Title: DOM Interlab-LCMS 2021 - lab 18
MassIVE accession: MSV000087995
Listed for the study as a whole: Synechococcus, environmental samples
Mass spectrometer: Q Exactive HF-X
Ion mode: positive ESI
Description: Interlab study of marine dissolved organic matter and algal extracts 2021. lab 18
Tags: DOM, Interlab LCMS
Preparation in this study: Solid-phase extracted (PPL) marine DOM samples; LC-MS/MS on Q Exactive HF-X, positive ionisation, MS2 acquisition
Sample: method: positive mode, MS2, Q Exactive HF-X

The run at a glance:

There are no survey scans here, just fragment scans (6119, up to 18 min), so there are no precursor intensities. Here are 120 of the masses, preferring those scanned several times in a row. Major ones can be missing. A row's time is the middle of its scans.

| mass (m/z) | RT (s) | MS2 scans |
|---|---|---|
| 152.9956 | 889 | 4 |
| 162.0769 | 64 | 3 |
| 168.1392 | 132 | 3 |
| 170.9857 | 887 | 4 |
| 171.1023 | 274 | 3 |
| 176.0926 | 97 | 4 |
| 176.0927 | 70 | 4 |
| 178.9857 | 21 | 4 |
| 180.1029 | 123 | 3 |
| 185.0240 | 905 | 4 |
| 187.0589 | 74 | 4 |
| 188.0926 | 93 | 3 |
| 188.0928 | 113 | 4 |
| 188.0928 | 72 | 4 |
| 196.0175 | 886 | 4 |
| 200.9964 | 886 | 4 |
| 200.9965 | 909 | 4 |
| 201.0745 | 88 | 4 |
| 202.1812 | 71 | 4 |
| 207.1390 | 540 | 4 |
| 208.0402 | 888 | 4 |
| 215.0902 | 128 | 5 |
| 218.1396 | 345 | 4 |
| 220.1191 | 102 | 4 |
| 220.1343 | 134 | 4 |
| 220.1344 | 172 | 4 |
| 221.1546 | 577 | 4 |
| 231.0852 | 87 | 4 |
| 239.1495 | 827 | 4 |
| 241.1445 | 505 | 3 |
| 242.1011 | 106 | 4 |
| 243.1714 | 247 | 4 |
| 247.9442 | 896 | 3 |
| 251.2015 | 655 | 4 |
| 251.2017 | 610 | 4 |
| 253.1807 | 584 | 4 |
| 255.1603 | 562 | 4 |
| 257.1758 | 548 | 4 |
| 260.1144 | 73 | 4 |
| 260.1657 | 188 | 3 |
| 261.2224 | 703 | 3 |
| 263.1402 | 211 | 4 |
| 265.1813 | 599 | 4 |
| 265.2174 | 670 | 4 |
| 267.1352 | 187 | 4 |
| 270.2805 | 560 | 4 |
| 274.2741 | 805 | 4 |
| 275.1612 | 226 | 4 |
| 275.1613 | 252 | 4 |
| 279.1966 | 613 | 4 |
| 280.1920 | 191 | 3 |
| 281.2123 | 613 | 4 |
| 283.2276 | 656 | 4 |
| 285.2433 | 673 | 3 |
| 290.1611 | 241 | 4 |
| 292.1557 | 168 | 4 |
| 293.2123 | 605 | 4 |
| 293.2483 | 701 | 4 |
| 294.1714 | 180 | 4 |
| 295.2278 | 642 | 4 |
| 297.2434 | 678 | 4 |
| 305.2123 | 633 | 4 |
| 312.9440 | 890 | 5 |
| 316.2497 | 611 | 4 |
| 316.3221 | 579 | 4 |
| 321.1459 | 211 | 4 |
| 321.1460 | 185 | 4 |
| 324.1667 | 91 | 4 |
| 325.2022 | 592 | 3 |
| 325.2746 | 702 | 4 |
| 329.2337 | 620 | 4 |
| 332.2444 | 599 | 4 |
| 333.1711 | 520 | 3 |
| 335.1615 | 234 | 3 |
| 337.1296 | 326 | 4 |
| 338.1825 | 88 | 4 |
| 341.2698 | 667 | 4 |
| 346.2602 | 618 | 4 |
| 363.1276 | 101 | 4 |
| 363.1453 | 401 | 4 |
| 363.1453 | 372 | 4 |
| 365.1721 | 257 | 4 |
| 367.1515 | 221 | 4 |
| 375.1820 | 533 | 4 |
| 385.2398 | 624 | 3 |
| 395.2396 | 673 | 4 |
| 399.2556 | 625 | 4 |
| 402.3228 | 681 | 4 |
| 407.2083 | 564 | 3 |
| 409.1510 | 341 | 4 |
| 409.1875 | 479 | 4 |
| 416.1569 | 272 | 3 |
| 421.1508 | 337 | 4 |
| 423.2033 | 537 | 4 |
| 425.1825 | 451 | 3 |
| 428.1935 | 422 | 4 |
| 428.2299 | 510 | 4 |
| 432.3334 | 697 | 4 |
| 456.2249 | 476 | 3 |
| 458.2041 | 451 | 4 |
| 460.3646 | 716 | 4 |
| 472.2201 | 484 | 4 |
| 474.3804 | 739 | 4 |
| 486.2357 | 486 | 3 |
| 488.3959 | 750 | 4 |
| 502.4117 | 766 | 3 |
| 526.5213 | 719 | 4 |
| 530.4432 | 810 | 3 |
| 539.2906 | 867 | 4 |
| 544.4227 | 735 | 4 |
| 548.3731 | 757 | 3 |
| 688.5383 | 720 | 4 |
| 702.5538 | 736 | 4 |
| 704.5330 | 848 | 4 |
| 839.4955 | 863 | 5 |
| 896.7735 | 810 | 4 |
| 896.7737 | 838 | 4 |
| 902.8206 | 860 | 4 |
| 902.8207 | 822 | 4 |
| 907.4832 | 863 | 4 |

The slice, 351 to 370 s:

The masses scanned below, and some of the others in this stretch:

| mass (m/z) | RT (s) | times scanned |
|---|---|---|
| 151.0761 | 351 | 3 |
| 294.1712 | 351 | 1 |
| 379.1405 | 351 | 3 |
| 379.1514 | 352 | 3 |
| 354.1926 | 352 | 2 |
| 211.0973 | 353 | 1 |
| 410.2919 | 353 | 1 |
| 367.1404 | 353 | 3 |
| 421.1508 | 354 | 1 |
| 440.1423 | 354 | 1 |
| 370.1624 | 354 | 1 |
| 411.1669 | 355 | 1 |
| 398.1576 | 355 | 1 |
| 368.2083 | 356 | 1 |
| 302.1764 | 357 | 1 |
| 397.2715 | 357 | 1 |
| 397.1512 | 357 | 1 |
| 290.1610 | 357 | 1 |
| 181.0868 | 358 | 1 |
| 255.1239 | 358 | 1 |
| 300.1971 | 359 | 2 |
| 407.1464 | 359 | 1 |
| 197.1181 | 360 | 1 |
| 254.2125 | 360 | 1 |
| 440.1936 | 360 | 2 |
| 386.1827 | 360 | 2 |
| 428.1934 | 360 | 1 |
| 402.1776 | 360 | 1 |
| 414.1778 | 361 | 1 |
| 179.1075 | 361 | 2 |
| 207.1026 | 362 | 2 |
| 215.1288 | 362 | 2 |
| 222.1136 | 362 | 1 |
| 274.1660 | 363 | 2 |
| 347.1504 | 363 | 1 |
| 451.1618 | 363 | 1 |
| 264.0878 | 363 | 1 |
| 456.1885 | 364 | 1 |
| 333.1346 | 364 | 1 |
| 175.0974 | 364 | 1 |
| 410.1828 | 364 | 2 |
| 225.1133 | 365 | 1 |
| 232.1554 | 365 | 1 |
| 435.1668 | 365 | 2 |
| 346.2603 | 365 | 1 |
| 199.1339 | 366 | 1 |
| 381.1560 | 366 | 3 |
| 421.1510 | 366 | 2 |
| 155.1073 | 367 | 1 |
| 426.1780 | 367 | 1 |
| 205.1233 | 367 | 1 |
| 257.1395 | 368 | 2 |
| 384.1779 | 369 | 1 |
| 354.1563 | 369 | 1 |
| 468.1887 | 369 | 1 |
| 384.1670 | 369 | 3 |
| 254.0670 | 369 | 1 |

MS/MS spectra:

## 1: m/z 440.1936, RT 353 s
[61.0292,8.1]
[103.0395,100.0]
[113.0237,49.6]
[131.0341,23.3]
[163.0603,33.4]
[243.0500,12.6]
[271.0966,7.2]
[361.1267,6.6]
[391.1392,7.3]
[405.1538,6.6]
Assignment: Best ion formula, uncertain: C21H30NO9+. This ion alone may not settle the call.
Peak formulas, by exact mass:
  405.1538: C21H25O8+ (loss of H2O + NH3)
  391.1392: C20H23O8+
  243.0500: C10H11O7+
  163.0603: C6H11O5+
  131.0341: C5H7O4+
  113.0237: C5H5O3+
  103.0395: C4H7O3+
  61.0292: C2H5O2+

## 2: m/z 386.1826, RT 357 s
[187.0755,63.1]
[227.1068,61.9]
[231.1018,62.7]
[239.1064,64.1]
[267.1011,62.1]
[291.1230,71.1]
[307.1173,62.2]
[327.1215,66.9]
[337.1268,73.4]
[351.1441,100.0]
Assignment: Best ion formula, uncertain: C18H28NO8+.
Peak formulas, by exact mass:
  351.1441: C18H23O7+ (loss of H2O + NH3)
  307.1173: C16H19O6+
  291.1230: C16H19O5+
  267.1011: C17H15O3+
  239.1064: C16H15O2+
  227.1068: C15H15O2+
  187.0755: C12H11O2+

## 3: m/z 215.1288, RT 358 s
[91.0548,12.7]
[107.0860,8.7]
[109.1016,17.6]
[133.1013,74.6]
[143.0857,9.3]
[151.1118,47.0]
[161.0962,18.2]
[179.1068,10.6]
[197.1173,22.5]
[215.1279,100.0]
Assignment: Likely formula C11H18O4 ([M+H]+, ion C11H19O4+).
Peak formulas, by exact mass:
  215.1279: C11H19O4+ precursor
  197.1173: C11H17O3+ (loss of H2O)
  179.1068: C11H15O2+ (loss of 2 H2O)
  161.0962: C11H13O+ (loss of 3 H2O)
  151.1118: C10H15O+ (loss of CH2O2 + H2O)
  143.0857: C11H11+
  133.1013: C10H13+
  109.1016: C8H13+
  107.0860: C8H11+
  91.0548: C7H7+

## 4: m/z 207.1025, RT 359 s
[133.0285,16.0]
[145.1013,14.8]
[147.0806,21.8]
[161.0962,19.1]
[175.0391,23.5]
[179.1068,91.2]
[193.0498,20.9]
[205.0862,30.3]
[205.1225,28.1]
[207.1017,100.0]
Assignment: Composition C12H15O3+; not identified further.
Peak formulas, by exact mass:
  207.1017: C12H15O3+ precursor
  179.1068: C11H15O2+ (loss of CO)
  161.0962: C11H13O+ (loss of CH2O2)
  147.0806: C10H11O+ (loss of C2H4O2)
  145.1013: C11H13+ (loss of CH2O3)
  133.0285: C8H5O2+ (loss of C4H10O)

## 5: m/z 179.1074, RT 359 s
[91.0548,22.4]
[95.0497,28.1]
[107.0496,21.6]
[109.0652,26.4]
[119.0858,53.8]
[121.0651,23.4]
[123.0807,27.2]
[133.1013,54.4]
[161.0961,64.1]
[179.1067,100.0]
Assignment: The ion is best explained as C11H15O2+.
Peak formulas, by exact mass:
  179.1067: C11H15O2+ precursor
  161.0961: C11H13O+ (loss of H2O)
  133.1013: C10H13+ (loss of CH2O2)
  123.0807: C8H11O+ (loss of C3H4O)
  121.0651: C8H9O+ (loss of C3H6O)
  119.0858: C9H11+ (loss of C2H4O2)
  109.0652: C7H9O+ (loss of C4H6O)
  107.0496: C7H7O+ (loss of C4H8O)
  95.0497: C6H7O+ (loss of C5H8O)
  91.0548: C7H7+ (loss of C4H8O2)

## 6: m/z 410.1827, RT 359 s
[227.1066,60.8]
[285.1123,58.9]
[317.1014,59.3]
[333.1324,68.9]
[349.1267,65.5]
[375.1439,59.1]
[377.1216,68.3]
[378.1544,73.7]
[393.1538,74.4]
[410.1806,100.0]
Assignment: Best ion formula, uncertain: C20H28NO8+.
Peak formulas, by exact mass:
  410.1806: C20H28NO8+ precursor
  393.1538: C20H25O8+ (loss of NH3)
  378.1544: C19H24NO7+ (loss of CH4O)
  375.1439: C20H23O7+ (loss of H2O + NH3)
  333.1324: C18H21O6+ (loss of C2H7NO2)
  317.1014: C17H17O6+
  285.1123: C17H17O4+
  227.1066: C15H15O2+

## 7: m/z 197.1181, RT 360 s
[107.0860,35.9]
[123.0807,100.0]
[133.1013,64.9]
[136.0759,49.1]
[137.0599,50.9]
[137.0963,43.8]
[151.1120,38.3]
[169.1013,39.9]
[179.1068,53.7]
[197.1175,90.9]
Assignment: Composition C11H17O3+; not identified further.
Peak formulas, by exact mass:
  197.1175: C11H17O3+ precursor
  179.1068: C11H15O2+ (loss of H2O)
  151.1120: C10H15O+ (loss of CH2O2)
  137.0963: C9H13O+ (loss of C2H4O2)
  137.0599: C8H9O2+ (loss of C3H8O)
  133.1013: C10H13+ (loss of CH2O2 + H2O)
  123.0807: C8H11O+ (loss of C3H6O2)
  107.0860: C8H11+ (loss of C3H6O3)

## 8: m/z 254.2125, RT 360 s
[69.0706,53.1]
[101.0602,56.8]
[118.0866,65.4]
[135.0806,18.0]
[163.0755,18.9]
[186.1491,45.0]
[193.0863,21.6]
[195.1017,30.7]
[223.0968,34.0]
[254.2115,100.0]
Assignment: Best ion formula, uncertain: C15H28NO2+.

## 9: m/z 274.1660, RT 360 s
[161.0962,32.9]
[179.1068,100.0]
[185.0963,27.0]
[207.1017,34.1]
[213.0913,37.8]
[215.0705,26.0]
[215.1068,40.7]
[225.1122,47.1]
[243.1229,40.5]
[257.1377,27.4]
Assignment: Likely formula C13H20O5 ([M+NH4]+, ion C13H24NO5+).
Peak formulas, by exact mass:
  257.1377: C13H21O5+ (loss of NH3)
  243.1229: C12H19O5+ (loss of CH5N)
  225.1122: C12H17O4+
  207.1017: C12H15O3+
  185.0963: C13H13O+
  179.1068: C11H15O2+
  161.0962: C11H13O+

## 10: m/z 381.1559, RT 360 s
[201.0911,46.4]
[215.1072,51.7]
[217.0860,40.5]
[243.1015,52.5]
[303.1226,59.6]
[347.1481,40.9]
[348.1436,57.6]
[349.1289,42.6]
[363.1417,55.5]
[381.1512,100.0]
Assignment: Likely formula C19H24O8 ([M+H]+, ion C19H25O8+).
Peak formulas, by exact mass:
  381.1512: C19H25O8+ precursor
  349.1289: C18H21O7+ (loss of CH4O)
  303.1226: C17H19O5+ (loss of C2H6O3)
  243.1015: C15H15O3+
  217.0860: C13H13O3+
  215.1072: C14H15O2+
  201.0911: C13H13O2+

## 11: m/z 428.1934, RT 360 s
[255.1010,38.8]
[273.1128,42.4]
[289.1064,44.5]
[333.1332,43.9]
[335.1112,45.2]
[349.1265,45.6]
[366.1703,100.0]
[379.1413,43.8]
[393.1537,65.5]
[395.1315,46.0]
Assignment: Best ion formula, uncertain: C20H30NO9+.
Peak formulas, by exact mass:
  393.1537: C20H25O8+ (loss of H2O + NH3)
  379.1413: C19H23O8+
  366.1703: C19H26O7+•
  333.1332: C18H21O6+

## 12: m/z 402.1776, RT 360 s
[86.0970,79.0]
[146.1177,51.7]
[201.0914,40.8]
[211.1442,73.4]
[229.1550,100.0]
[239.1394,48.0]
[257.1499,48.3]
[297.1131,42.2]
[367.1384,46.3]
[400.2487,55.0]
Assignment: Best ion formula, uncertain: C18H28NO9+. This ion alone may not settle the call.
Peak formulas, by exact mass:
  367.1384: C18H23O8+ (loss of H2O + NH3)
  201.0914: C13H13O2+
  146.1177: C7H16NO2+
  86.0970: C5H12N+

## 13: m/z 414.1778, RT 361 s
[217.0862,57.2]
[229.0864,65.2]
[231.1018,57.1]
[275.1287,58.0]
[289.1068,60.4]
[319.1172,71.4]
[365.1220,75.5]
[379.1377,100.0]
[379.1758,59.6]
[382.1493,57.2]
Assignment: Best ion formula, uncertain: C19H28NO9+.
Peak formulas, by exact mass:
  382.1493: C18H24NO8+ (loss of CH4O)
  379.1377: C19H23O8+ (loss of H2O + NH3)
  365.1220: C18H21O8+
  319.1172: C17H19O6+
  289.1068: C16H17O5+
  275.1287: C16H19O4+
  231.1018: C14H15O3+
  217.0862: C13H13O3+

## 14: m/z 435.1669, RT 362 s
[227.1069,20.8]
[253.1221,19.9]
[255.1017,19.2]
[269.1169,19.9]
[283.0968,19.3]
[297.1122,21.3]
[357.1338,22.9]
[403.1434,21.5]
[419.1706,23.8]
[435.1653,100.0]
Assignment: Likely formula C22H26O9 ([M+H]+, ion C22H27O9+).
Peak formulas, by exact mass:
  435.1653: C22H27O9+ precursor
  357.1338: C20H21O6+ (loss of C2H6O3)
  297.1122: C18H17O4+
  283.0968: C17H15O4+
  269.1169: C17H17O3+
  255.1017: C16H15O3+
  253.1221: C17H17O2+
  227.1069: C15H15O2+

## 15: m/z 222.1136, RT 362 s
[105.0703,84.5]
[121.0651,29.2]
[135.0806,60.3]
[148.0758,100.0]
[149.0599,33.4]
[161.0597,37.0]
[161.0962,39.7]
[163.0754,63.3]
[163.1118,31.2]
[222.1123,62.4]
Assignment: Likely formula C12H15NO3 ([M+H]+, ion C12H16NO3+).
Peak formulas, by exact mass:
  222.1123: C12H16NO3+ precursor
  163.1118: C11H15O+ (loss of CHNO2)
  163.0754: C10H11O2+ (loss of C2H5NO)
  161.0962: C11H13O+ (loss of CH3NO2)
  161.0597: C10H9O2+ (loss of C2H7NO)
  149.0599: C9H9O2+ (loss of C3H7NO)
  148.0758: C9H10NO+ (loss of C3H6O2)
  135.0806: C9H11O+ (loss of C3H5NO2)
  121.0651: C8H9O+
  105.0703: C8H9+

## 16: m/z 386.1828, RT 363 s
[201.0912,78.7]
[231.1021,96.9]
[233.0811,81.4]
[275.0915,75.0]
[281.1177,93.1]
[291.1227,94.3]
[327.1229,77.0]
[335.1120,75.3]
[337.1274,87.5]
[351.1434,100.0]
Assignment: Best ion formula, uncertain: C18H28NO8+.
Peak formulas, by exact mass:
  351.1434: C18H23O7+ (loss of H2O + NH3)
  337.1274: C17H21O7+
  291.1227: C16H19O5+
  275.0915: C15H15O5+
  201.0912: C13H13O2+

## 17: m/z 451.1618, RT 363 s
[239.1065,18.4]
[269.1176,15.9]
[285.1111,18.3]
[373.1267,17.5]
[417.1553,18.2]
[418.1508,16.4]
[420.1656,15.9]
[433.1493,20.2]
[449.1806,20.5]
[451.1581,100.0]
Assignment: Best ion formula, uncertain: C22H27O10+.
Peak formulas, by exact mass:
  451.1581: C22H27O10+ precursor
  433.1493: C22H25O9+ (loss of H2O)
  269.1176: C17H17O3+
  239.1065: C16H15O2+

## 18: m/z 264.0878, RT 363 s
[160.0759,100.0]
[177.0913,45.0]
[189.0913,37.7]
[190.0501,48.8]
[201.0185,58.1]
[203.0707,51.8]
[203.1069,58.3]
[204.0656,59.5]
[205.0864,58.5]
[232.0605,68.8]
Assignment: Best ion formula, uncertain: C13H14NO5+.
Peak formulas, by exact mass:
  232.0605: C12H10NO4+ (loss of CH4O)
  205.0864: C12H13O3+ (loss of CHNO2)
  204.0656: C11H10NO3+ (loss of C2H4O2)
  203.0707: C12H11O3+ (loss of CH3NO2)
  190.0501: C10H8NO3+ (loss of C3H6O2)
  189.0913: C12H13O2+ (loss of CHNO3)
  177.0913: C11H13O2+ (loss of C2HNO3)
  160.0759: C10H10NO+

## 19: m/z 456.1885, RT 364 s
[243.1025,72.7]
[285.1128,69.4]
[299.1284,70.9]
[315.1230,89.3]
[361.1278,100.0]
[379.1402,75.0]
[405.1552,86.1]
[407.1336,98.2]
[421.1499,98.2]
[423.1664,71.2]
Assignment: Best ion formula, uncertain: C21H30NO10+.
Peak formulas, by exact mass:
  421.1499: C21H25O9+ (loss of H2O + NH3)
  407.1336: C20H23O9+
  379.1402: C19H23O8+ (loss of C2H7NO2)
  361.1278: C19H21O7+
  315.1230: C18H19O5+
  299.1284: C18H19O4+
  243.1025: C15H15O3+

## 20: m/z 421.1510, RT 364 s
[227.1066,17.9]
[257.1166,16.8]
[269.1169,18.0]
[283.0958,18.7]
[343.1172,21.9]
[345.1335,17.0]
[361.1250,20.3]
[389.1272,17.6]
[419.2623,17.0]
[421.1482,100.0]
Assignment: Composition C21H25O9+; not identified further.
Peak formulas, by exact mass:
  421.1482: C21H25O9+ precursor
  345.1335: C19H21O6+ (loss of C2H4O3)
  343.1172: C19H19O6+ (loss of C2H6O3)
  283.0958: C17H15O4+
  269.1169: C17H17O3+
  257.1166: C16H17O3+
  227.1066: C15H15O2+

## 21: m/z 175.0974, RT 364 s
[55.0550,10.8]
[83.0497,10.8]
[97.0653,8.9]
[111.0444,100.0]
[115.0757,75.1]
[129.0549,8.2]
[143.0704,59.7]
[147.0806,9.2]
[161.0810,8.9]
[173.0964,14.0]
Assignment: [M+H]+ of C8H14O4, probably Dimethyl adipate, COC(=O)CCCCC(=O)OC.
Peak formulas, by exact mass:
  161.0810: C7H13O4+ (loss of CH2)
  143.0704: C7H11O3+ (loss of CH4O)
  129.0549: C6H9O3+ (loss of C2H6O)
  115.0757: C6H11O2+ (*CCCCC(=O)OC)
  111.0444: C6H7O2+
  97.0653: C6H9O+ (loss of C2H6O3)
  83.0497: C5H7O+ (loss of C3H8O3)
  55.0550: C4H7+
Possible structures for C8H14O4 [M+H]+ (probability):
  Dimethyl adipate, COC(=O)CCCCC(=O)OC: 0.74
  none of these: 0.26

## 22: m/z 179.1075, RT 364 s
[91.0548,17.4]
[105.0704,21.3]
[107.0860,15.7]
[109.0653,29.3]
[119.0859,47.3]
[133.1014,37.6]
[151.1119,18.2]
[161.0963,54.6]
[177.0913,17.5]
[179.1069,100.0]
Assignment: Composition C11H15O2+; not identified further.
Peak formulas, by exact mass:
  179.1069: C11H15O2+ precursor
  161.0963: C11H13O+ (loss of H2O)
  151.1119: C10H15O+ (loss of CO)
  133.1014: C10H13+ (loss of CH2O2)
  119.0859: C9H11+ (loss of C2H4O2)
  109.0653: C7H9O+ (loss of C4H6O)
  107.0860: C8H11+ (loss of C3H4O2)
  105.0704: C8H9+ (loss of C3H6O2)
  91.0548: C7H7+ (loss of C4H8O2)

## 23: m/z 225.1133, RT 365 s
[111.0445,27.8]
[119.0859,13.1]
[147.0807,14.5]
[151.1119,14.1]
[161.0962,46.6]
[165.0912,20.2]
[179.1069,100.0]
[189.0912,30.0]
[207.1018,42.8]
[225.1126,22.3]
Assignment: Composition C12H17O4+; not identified further.
Peak formulas, by exact mass:
  225.1126: C12H17O4+ precursor
  207.1018: C12H15O3+ (loss of H2O)
  189.0912: C12H13O2+ (loss of 2 H2O)
  179.1069: C11H15O2+ (loss of CH2O2)
  165.0912: C10H13O2+ (loss of C2H4O2)
  161.0962: C11H13O+ (loss of CH2O2 + H2O)
  151.1119: C10H15O+ (loss of C2H2O3)
  147.0807: C10H11O+ (loss of C2H6O3)
  119.0859: C9H11+
  111.0445: C6H7O2+

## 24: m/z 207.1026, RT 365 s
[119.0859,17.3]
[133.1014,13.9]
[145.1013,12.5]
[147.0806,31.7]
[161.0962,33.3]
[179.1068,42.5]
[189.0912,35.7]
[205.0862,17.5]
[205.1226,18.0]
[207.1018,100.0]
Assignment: Composition C12H15O3+; not identified further.
Peak formulas, by exact mass:
  207.1018: C12H15O3+ precursor
  189.0912: C12H13O2+ (loss of H2O)
  179.1068: C11H15O2+ (loss of CO)
  161.0962: C11H13O+ (loss of CH2O2)
  147.0806: C10H11O+ (loss of C2H4O2)
  145.1013: C11H13+ (loss of CH2O3)
  133.1014: C10H13+ (loss of C2H2O3)
  119.0859: C9H11+ (loss of C3H4O3)

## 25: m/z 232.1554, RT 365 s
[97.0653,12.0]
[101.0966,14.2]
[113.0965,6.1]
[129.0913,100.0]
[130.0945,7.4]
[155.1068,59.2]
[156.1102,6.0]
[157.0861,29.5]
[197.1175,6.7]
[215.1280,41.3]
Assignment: Composition C11H22NO4+; not identified further.
Peak formulas, by exact mass:
  215.1280: C11H19O4+ (loss of NH3)
  197.1175: C11H17O3+ (loss of H2O + NH3)
  157.0861: C8H13O3+ (loss of C3H9NO)
  155.1068: C9H15O2+ (loss of C2H7NO2)
  129.0913: C7H13O2+
  113.0965: C7H13O+
  101.0966: C6H13O+
  97.0653: C6H9O+

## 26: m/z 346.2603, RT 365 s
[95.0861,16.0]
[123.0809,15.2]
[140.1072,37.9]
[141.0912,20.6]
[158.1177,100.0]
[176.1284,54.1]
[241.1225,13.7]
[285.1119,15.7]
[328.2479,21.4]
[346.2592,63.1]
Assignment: Composition C18H36NO5+; not identified further.
Peak formulas, by exact mass:
  346.2592: C18H36NO5+ precursor
  328.2479: C18H34NO4+ (loss of H2O)
  176.1284: C8H18NO3+
  158.1177: C8H16NO2+
  141.0912: C8H13O2+
  140.1072: C8H14NO+
  123.0809: C8H11O+
  95.0861: C7H11+

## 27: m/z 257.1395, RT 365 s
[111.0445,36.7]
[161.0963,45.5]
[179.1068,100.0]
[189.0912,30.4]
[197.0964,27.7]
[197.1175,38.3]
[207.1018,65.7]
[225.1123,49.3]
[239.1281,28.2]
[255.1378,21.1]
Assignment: Likely formula C13H20O5 ([M+H]+, ion C13H21O5+).
Peak formulas, by exact mass:
  239.1281: C13H19O4+ (loss of H2O)
  225.1123: C12H17O4+ (loss of CH4O)
  207.1018: C12H15O3+
  197.1175: C11H17O3+ (loss of C2H4O2)
  189.0912: C12H13O2+
  179.1068: C11H15O2+ (loss of C2H6O3)
  161.0963: C11H13O+
  111.0445: C6H7O2+

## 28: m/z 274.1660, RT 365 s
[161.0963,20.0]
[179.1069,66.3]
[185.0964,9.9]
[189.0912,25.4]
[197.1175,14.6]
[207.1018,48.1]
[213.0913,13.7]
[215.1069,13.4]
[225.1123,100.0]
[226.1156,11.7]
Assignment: Likely formula C13H20O5 ([M+NH4]+, ion C13H24NO5+).
Peak formulas, by exact mass:
  225.1123: C12H17O4+
  207.1018: C12H15O3+
  197.1175: C11H17O3+ (loss of C2H7NO2)
  189.0912: C12H13O2+
  185.0964: C13H13O+
  179.1069: C11H15O2+
  161.0963: C11H13O+

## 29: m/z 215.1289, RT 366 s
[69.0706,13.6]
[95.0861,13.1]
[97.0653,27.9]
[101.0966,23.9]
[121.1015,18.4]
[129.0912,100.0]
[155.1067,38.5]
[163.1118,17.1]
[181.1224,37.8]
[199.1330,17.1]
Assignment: Composition C11H19O4+; not identified further.
Peak formulas, by exact mass:
  155.1067: C9H15O2+ (loss of C2H4O2)
  129.0912: C7H13O2+ (loss of C4H6O2)
  121.1015: C9H13+ (loss of C2H6O4)
  101.0966: C6H13O+
  97.0653: C6H9O+
  95.0861: C7H11+
  69.0706: C5H9+

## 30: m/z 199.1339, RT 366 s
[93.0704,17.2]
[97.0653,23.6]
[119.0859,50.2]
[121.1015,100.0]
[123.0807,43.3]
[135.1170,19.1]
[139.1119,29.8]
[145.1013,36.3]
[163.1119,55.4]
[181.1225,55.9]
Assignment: Composition C11H19O3+; not identified further.
Peak formulas, by exact mass:
  181.1225: C11H17O2+ (loss of H2O)
  163.1119: C11H15O+ (loss of 2 H2O)
  145.1013: C11H13+ (loss of 3 H2O)
  139.1119: C9H15O+ (loss of C2H4O2)
  135.1170: C10H15+ (loss of CH2O2 + H2O)
  123.0807: C8H11O+ (loss of C3H8O2)
  121.1015: C9H13+ (loss of C2H6O3)
  119.0859: C9H11+
  97.0653: C6H9O+
  93.0704: C7H9+

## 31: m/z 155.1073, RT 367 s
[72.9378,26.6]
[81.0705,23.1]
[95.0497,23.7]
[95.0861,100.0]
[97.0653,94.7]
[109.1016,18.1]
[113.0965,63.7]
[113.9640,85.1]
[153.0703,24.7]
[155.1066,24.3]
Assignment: Likely formula C9H14O2 ([M+H]+, ion C9H15O2+).
Peak formulas, by exact mass:
  155.1066: C9H15O2+ precursor
  113.0965: C7H13O+ (loss of C2H2O)
  109.1016: C8H13+ (loss of CH2O2)
  97.0653: C6H9O+ (loss of C3H6O)
  95.0861: C7H11+ (loss of C2H4O2)
  95.0497: C6H7O+ (loss of C3H8O)
  81.0705: C6H9+ (loss of C3H6O2)
Possible structures for C9H14O2 [M+H]+ (probability):
  non-7-ene-2,4-dione, CC=CCCC(=O)CC(C)=O: 0.19
  4-methyloct-3-ene-2,7-dione, CC(=O)C=C(C)CCC(C)=O: 0.11
  3-ethylideneheptane-2,6-dione, CC=C(CCC(C)=O)C(C)=O: 0.08
  none of these: 0.62

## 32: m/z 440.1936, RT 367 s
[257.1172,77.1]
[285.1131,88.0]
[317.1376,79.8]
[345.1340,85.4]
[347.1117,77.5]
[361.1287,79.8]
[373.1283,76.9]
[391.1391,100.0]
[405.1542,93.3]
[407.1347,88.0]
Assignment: Best ion formula, uncertain: C21H30NO9+.
Peak formulas, by exact mass:
  405.1542: C21H25O8+ (loss of H2O + NH3)
  391.1391: C20H23O8+
  373.1283: C20H21O7+
  361.1287: C19H21O7+
  347.1117: C18H19O7+
  345.1340: C19H21O6+
  317.1376: C18H21O5+
  257.1172: C16H17O3+

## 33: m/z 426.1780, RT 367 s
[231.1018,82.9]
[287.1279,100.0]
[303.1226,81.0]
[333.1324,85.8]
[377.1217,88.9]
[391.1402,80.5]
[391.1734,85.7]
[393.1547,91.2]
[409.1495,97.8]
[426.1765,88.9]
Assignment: Composition C20H28NO9+; not identified further.
Peak formulas, by exact mass:
  426.1765: C20H28NO9+ precursor
  409.1495: C20H25O9+ (loss of NH3)
  391.1402: C20H23O8+ (loss of H2O + NH3)
  333.1324: C18H21O6+ (loss of C2H7NO3)
  303.1226: C17H19O5+
  287.1279: C17H19O4+
  231.1018: C14H15O3+

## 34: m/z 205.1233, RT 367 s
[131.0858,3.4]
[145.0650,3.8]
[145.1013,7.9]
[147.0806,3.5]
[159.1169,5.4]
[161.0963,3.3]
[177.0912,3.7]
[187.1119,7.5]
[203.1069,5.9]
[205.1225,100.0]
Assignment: Composition C13H17O2+; not identified further.
Peak formulas, by exact mass:
  205.1225: C13H17O2+ precursor
  187.1119: C13H15O+ (loss of H2O)
  177.0912: C11H13O2+ (loss of C2H4)
  161.0963: C11H13O+ (loss of C2H4O)
  159.1169: C12H15+ (loss of CH2O2)
  147.0806: C10H11O+ (loss of C3H6O)
  145.1013: C11H13+ (loss of C2H4O2)
  145.0650: C10H9O+ (loss of C3H8O)
  131.0858: C10H11+ (loss of C3H6O2)

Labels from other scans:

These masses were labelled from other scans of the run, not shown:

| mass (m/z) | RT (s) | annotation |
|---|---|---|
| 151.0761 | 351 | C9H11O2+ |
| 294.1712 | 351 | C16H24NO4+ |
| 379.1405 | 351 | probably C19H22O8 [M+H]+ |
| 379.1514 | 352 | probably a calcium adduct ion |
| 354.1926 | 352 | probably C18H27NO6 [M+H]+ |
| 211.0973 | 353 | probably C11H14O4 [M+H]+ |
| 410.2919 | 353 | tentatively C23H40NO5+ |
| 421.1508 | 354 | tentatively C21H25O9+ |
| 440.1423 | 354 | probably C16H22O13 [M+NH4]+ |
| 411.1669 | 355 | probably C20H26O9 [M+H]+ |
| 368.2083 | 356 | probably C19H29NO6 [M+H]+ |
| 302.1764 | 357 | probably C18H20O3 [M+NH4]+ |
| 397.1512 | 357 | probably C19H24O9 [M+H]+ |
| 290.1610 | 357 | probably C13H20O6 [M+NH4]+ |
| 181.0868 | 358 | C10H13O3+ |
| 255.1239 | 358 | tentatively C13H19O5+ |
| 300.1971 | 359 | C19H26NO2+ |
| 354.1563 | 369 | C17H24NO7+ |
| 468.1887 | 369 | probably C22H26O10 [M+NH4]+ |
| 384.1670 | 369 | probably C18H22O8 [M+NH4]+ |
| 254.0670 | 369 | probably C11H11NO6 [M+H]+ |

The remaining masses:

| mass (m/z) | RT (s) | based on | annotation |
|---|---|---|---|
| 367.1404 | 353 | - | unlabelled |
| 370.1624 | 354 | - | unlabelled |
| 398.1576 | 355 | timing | probably [M+2Na-H]+ of the molecule that gives 354.1926 (C18H27NO6) |
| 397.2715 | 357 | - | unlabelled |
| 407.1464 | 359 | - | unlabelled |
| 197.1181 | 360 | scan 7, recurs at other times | C11H17O3+ (perhaps background, or a peak's tail) |
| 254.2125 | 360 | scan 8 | tentatively C15H28NO2+ |
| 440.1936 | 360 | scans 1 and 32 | tentatively C21H30NO9+ |
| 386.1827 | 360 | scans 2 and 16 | tentatively C18H28NO8+ |
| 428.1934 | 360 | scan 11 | tentatively C20H30NO9+ |
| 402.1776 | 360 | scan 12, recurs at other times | tentatively C18H28NO9+ (perhaps background, or a peak's tail) |
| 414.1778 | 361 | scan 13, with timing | probably [M+NH4]+ of the molecule that gives 397.1512 (C19H24O9) |
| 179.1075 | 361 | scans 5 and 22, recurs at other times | C11H15O2+ (perhaps background, or a peak's tail) |
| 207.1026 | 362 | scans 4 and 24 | C12H15O3+ |
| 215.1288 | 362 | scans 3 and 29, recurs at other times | probably C11H18O4 [M+H]+ (perhaps background, or a peak's tail) |
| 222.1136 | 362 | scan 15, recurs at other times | probably C12H15NO3 [M+H]+ (perhaps background, or a peak's tail) |
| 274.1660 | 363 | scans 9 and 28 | probably C13H20O5 [M+NH4]+ |
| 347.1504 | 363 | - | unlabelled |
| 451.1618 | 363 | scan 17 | tentatively C22H27O10+ |
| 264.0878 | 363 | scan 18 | tentatively C13H14NO5+ |
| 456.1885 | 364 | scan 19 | tentatively C21H30NO10+ |
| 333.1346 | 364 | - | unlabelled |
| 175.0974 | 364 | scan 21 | likely Dimethyl adipate, C8H14O4 [M+H]+, usually a lab contaminant |
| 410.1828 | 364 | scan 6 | tentatively C20H28NO8+ |
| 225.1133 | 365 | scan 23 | C12H17O4+ |
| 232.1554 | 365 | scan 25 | C11H22NO4+ |
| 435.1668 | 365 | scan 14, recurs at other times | probably C22H26O9 [M+H]+ (perhaps background, or a peak's tail) |
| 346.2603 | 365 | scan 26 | C18H36NO5+ |
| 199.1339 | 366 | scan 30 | C11H19O3+ |
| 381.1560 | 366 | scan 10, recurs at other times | probably C19H24O8 [M+H]+ (perhaps background, or a peak's tail) |
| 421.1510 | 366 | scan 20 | C21H25O9+ |
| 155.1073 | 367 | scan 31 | probably C9H14O2 [M+H]+ |
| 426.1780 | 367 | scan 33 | C20H28NO9+ |
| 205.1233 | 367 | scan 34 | C13H17O2+ |
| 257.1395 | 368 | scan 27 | probably C13H20O5 [M+H]+ |
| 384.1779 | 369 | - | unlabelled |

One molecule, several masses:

- At 352 s, 2 masses probably come from one molecule, C18H27NO6: 354.1926 [M+H]+ and 398.1576 [M+2Na-H]+.
- At 357 s, 2 masses probably come from one molecule, C19H24O9: 397.1512 [M+H]+ and 414.1778 [M+NH4]+.